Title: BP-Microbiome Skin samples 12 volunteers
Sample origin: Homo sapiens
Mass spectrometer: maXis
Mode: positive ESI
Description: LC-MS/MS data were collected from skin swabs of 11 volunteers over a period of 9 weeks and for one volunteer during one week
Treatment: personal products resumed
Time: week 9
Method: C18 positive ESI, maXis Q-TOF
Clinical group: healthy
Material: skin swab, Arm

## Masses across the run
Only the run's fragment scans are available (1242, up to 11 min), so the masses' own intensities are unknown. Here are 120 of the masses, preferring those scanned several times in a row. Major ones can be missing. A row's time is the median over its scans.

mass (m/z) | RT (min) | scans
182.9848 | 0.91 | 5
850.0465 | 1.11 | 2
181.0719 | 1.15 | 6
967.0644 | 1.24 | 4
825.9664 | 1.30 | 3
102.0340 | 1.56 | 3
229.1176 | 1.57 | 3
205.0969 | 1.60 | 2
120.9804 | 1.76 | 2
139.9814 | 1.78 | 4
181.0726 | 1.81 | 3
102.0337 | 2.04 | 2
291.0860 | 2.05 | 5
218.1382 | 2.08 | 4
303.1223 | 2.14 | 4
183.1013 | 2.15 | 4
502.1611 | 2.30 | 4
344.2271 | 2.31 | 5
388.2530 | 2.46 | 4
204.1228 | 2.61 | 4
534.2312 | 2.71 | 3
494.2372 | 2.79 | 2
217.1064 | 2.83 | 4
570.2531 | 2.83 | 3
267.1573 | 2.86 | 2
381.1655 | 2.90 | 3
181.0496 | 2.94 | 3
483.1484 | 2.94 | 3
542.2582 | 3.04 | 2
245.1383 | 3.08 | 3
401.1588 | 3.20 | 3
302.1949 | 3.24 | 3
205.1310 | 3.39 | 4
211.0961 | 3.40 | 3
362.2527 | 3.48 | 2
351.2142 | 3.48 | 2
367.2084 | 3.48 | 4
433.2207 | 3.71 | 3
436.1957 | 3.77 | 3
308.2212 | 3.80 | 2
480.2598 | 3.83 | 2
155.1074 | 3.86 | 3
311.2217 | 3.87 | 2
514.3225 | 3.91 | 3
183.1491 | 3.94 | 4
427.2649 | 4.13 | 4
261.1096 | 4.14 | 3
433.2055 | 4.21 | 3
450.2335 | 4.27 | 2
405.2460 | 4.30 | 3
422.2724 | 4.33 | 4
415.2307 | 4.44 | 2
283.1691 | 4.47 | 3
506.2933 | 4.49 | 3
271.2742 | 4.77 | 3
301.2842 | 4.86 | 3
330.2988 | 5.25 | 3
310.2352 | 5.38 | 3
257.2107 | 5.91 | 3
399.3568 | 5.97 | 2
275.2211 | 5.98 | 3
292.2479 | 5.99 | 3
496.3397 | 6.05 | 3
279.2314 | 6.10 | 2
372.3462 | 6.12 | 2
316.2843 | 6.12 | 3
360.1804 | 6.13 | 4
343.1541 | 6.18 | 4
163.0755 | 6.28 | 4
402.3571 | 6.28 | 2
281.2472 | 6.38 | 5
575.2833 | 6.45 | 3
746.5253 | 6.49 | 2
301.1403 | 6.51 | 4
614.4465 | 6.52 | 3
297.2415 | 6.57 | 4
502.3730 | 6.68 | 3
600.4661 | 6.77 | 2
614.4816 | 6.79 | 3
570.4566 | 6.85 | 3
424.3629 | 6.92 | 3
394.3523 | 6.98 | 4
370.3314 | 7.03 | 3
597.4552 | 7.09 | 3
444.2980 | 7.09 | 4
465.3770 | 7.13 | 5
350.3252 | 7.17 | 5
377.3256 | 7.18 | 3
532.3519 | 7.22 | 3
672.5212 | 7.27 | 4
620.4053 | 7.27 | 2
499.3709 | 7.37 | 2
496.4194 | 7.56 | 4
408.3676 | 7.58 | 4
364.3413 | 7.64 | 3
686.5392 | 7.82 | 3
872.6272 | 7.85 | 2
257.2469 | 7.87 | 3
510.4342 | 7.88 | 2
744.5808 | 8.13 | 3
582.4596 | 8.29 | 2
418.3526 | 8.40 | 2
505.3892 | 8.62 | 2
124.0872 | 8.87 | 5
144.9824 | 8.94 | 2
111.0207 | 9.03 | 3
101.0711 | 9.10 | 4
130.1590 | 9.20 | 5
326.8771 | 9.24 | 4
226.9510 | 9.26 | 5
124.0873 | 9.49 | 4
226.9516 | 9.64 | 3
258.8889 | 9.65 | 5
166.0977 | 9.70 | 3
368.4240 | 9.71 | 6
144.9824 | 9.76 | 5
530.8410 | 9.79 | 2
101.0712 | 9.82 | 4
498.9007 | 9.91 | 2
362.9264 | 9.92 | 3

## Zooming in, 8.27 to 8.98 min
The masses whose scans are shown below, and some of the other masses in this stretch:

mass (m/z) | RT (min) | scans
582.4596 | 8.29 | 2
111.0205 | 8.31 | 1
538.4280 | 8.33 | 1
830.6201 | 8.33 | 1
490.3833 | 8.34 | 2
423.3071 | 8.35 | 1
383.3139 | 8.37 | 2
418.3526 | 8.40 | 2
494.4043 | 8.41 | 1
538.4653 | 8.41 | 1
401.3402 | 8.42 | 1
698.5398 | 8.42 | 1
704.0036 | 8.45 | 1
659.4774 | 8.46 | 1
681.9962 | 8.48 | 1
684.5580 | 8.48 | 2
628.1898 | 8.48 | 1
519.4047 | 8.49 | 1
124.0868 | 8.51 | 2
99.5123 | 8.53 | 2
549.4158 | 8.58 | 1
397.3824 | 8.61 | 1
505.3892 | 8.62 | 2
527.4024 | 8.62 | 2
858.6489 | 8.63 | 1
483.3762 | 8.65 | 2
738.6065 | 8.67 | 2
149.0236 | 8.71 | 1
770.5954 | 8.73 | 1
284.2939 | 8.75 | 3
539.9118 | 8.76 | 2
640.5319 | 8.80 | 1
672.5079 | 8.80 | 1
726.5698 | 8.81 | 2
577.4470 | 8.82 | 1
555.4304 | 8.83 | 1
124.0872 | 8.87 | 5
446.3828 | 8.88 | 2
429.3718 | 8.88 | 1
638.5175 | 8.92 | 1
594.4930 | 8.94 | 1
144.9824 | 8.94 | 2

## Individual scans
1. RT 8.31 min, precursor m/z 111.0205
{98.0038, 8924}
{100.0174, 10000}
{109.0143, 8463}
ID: Tentative composition C2H8O3P+. This scan alone may not settle the call. Much of the strong signal is not assigned to this ion.

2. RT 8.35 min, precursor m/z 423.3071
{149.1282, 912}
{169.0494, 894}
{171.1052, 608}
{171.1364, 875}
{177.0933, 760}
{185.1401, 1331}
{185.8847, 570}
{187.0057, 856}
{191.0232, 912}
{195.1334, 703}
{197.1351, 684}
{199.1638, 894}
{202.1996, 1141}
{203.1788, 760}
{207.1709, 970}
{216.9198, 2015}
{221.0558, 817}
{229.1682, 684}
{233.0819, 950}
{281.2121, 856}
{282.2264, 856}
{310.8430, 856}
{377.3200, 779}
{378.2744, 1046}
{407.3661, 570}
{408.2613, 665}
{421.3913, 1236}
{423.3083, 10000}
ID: Tentative composition C23H44NaO5+. Another ion of the same compound would help confirm this.

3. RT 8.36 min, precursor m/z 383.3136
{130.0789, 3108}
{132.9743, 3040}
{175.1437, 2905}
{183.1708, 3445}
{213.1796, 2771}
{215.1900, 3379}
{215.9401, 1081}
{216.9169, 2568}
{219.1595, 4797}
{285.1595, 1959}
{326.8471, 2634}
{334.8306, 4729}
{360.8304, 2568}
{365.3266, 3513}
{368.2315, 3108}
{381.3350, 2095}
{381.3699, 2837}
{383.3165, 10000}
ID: Tentative composition C23H43O4+. Possibly formed in the source. Much of the strong signal is not assigned to this ion.

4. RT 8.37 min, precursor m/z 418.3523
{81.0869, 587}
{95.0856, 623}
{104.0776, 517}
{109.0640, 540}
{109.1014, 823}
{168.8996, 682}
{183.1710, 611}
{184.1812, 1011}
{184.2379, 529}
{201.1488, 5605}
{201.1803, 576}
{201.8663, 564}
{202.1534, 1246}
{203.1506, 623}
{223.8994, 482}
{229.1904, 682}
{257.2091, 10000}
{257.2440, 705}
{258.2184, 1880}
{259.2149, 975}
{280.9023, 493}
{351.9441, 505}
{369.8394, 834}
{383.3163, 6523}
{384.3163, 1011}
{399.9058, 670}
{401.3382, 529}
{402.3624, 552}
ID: Tentative composition C23H48NO5+.
Fragment ions:
  95.0856 C7H11+
  109.0640 C7H9O+
  109.1014 C8H13+
  201.1488 C11H21O3+
  257.2091 C15H29O3+ (C8H19NO2 lost)
  383.3163 C23H43O4+ (H2O + NH3 lost)

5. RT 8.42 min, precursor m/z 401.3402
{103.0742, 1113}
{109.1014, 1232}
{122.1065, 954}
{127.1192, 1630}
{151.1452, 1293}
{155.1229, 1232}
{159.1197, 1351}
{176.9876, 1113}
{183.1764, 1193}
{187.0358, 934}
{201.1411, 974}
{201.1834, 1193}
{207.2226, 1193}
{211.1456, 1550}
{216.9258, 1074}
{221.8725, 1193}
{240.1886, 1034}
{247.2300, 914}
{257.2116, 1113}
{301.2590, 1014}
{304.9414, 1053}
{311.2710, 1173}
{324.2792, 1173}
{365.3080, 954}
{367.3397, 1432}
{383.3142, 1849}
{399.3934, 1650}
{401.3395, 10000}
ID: Composition C27H45O2+; not identified further. This scan alone may not settle the call. Much of the strong signal is not assigned to this ion.

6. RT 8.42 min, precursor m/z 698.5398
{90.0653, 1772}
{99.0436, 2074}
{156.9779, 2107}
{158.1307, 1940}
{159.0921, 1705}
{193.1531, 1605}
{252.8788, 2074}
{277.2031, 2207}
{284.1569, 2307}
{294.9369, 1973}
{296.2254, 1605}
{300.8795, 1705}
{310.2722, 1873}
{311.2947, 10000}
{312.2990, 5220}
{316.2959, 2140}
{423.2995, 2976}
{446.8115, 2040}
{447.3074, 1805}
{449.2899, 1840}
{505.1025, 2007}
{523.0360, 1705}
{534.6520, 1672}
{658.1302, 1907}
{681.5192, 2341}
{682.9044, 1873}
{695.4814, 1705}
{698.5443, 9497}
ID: Tentative composition C36H76NO11+. This scan alone may not settle the call. Much of the strong signal is not assigned to this ion.

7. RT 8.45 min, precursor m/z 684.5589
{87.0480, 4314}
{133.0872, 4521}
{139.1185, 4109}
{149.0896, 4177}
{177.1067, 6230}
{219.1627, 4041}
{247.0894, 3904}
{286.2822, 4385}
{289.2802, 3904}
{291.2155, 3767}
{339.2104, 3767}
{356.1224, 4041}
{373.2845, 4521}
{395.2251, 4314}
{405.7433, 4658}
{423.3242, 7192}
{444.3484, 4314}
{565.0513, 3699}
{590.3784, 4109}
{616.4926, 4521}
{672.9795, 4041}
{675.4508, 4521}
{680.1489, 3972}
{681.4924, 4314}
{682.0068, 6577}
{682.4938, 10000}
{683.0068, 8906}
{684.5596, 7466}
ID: Tentative composition C36H78NO10+. The call may need more than this one scan. Much of the strong signal is not assigned to this ion.

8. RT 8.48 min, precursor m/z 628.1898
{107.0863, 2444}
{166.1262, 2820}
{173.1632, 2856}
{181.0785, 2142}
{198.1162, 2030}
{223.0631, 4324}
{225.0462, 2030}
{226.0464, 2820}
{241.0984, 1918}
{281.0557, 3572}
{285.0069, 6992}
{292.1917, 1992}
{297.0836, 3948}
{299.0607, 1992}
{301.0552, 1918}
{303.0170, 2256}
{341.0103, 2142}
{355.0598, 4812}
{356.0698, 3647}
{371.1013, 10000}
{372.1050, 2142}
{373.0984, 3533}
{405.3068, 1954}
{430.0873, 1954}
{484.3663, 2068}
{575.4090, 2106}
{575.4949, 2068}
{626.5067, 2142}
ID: Tentative composition C27H34NO16+. Estimated probability 0.66.
Fragment ions:
  107.0863 C8H11+
  285.0069 C7H9O12+
  292.1917 C17H26NO3+
  299.0607 C9H15O11+
  301.0552 C12H13O9+
  356.0698 C7H18NO15+
  373.0984 C12H21O13+

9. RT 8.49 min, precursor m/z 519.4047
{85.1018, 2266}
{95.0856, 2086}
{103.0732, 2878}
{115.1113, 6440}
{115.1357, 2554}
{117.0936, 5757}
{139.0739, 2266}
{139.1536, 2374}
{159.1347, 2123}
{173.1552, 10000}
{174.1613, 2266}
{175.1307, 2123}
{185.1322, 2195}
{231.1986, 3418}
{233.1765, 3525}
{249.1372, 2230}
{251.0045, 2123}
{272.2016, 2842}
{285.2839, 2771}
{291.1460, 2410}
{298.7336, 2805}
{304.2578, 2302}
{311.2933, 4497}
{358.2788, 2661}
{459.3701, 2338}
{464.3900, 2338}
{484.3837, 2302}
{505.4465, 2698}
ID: Fragments with one fitting formula: 95.0856 C7H11+, 85.1018 C6H13+.

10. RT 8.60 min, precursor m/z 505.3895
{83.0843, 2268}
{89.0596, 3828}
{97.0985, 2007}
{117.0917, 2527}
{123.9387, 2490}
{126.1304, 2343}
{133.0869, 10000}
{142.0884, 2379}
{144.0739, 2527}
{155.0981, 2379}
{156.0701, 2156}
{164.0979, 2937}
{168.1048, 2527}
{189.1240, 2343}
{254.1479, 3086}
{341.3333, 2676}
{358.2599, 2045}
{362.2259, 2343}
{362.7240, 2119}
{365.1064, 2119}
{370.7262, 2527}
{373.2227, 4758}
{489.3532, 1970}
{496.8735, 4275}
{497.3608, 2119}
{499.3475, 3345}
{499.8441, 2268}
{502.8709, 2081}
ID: Tentative composition C31H53O5+. Much of the strong signal is not assigned to this ion.

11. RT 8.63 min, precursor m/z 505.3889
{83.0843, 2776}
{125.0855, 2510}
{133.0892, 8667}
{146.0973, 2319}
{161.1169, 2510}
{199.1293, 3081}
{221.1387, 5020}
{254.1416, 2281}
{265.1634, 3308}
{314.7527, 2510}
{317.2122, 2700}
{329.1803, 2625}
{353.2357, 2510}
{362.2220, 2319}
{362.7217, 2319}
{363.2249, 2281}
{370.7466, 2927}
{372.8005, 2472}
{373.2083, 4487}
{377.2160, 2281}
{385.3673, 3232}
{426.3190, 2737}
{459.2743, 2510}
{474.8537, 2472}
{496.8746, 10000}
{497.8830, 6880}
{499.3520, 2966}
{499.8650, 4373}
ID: Fragments with one fitting formula: 146.0973 C10H12N+, 83.0843 C6H11+.

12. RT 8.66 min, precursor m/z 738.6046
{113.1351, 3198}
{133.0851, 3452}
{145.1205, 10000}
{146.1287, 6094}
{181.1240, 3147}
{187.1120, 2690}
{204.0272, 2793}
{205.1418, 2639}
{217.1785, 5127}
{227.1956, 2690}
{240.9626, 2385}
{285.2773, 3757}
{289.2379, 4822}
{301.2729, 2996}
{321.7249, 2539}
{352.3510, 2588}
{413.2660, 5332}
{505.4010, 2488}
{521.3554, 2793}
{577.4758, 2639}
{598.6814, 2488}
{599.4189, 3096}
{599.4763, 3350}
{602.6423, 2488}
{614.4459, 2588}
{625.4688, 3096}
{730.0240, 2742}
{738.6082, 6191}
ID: Fragments with one fitting formula: 146.1287 C6H16N3O+.

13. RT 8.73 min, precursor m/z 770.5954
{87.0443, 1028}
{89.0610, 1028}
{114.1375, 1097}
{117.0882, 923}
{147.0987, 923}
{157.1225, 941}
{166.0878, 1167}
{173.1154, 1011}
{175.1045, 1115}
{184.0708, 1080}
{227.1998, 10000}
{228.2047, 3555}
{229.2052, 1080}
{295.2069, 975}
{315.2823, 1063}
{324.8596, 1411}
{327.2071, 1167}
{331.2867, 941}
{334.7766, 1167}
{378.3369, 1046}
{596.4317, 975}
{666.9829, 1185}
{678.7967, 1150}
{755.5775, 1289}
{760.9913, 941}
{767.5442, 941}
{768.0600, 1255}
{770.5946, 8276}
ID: Fragments with one fitting formula: 89.0610 C4H9O2+, 87.0443 C4H7O2+.

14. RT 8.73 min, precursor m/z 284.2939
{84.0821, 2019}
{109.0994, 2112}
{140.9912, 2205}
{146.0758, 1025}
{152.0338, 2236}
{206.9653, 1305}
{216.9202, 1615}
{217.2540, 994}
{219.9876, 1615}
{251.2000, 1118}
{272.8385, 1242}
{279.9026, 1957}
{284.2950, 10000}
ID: Tentative composition C18H38NO+. This scan alone may not settle the call.

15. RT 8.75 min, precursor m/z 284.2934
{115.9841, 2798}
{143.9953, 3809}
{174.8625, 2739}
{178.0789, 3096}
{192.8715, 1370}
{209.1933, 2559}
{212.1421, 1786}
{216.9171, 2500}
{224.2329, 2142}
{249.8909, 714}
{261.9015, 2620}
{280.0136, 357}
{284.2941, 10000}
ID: Tentative composition C18H38NO+. This scan alone may not settle the call. Much of the strong signal is not assigned to this ion.

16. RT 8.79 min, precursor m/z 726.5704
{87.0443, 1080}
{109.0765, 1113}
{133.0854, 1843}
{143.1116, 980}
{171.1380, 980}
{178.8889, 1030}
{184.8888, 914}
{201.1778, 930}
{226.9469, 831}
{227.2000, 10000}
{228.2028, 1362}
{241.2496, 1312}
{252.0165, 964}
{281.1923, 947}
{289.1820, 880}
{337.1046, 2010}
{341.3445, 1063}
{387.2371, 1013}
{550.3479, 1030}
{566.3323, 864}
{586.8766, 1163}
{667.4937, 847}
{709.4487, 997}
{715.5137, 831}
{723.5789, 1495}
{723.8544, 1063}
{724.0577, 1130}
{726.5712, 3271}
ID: Fragments with one fitting formula: 109.0765 C6H9N2+, 87.0443 C4H7O2+.

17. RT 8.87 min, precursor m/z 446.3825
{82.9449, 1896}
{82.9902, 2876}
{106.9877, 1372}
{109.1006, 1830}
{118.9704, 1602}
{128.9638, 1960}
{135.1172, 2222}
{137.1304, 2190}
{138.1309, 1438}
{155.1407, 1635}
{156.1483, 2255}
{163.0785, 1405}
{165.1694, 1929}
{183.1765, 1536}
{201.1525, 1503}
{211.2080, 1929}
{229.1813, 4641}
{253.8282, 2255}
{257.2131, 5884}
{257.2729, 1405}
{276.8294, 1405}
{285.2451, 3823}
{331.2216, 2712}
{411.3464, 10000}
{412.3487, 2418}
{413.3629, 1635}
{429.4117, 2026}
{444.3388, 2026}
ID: Tentative composition C25H52NO5+. Much of the strong signal is not assigned to this ion.

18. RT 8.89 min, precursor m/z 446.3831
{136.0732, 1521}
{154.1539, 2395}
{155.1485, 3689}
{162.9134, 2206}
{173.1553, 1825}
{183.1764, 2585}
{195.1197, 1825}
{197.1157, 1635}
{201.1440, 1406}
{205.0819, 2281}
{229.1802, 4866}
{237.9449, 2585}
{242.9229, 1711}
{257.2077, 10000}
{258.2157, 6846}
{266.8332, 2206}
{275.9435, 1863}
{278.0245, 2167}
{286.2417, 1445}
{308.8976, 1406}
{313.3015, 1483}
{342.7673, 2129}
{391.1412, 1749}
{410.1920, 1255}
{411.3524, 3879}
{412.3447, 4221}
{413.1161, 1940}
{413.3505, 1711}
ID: Tentative composition C25H52NO5+. Much of the strong signal is not assigned to this ion.

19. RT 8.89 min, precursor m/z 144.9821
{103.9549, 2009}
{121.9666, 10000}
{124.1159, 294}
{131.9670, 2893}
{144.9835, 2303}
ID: Likely inorganic or metal-containing ion. Estimated probability 0.80.

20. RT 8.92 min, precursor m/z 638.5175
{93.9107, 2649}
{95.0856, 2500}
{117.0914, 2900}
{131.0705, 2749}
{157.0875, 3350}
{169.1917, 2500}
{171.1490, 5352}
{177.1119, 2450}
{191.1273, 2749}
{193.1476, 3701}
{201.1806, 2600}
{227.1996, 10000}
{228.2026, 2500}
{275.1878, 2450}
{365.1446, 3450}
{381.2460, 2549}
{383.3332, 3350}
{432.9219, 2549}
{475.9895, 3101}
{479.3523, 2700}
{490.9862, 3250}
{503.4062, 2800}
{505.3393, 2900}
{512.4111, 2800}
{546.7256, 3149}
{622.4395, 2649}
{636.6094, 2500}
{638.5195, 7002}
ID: Fragments with one fitting formula: 95.0856 C7H11+.

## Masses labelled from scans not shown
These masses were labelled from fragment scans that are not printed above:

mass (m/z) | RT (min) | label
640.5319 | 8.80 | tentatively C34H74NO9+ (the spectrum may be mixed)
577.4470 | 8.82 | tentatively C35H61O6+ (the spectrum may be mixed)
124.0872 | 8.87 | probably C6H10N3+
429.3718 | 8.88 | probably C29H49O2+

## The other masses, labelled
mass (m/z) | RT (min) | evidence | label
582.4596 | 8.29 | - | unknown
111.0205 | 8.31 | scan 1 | tentatively C2H8O3P+ (the spectrum may be mixed)
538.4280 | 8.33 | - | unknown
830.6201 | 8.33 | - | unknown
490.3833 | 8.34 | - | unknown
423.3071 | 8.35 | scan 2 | tentatively C23H44NaO5+
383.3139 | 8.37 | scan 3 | tentatively C23H43O4+ (the spectrum may be mixed)
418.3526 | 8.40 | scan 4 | tentatively C23H48NO5+
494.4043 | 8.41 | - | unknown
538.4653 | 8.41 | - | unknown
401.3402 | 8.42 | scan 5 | probably C27H45O2+ (the spectrum may be mixed)
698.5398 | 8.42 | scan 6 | tentatively C36H76NO11+ (the spectrum may be mixed)
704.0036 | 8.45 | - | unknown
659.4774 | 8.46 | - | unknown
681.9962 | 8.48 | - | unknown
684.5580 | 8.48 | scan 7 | tentatively C36H78NO10+ (the spectrum may be mixed)
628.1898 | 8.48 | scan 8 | tentatively C27H34NO16+
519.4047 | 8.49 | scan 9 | unknown
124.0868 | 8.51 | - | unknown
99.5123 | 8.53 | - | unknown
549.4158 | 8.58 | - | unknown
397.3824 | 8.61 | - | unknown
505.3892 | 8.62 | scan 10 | tentatively C31H53O5+ (the spectrum may be mixed)
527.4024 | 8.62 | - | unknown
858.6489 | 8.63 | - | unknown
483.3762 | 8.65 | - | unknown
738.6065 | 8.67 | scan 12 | unknown
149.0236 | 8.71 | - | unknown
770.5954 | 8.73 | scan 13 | unknown
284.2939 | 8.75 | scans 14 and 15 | tentatively C18H38NO+
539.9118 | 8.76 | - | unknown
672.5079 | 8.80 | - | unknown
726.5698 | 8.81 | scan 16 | unknown
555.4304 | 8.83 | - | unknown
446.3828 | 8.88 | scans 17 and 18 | tentatively C25H52NO5+ (the spectrum may be mixed)
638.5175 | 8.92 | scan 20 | unknown
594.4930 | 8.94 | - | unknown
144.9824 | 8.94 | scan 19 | probably an inorganic or metal-containing ion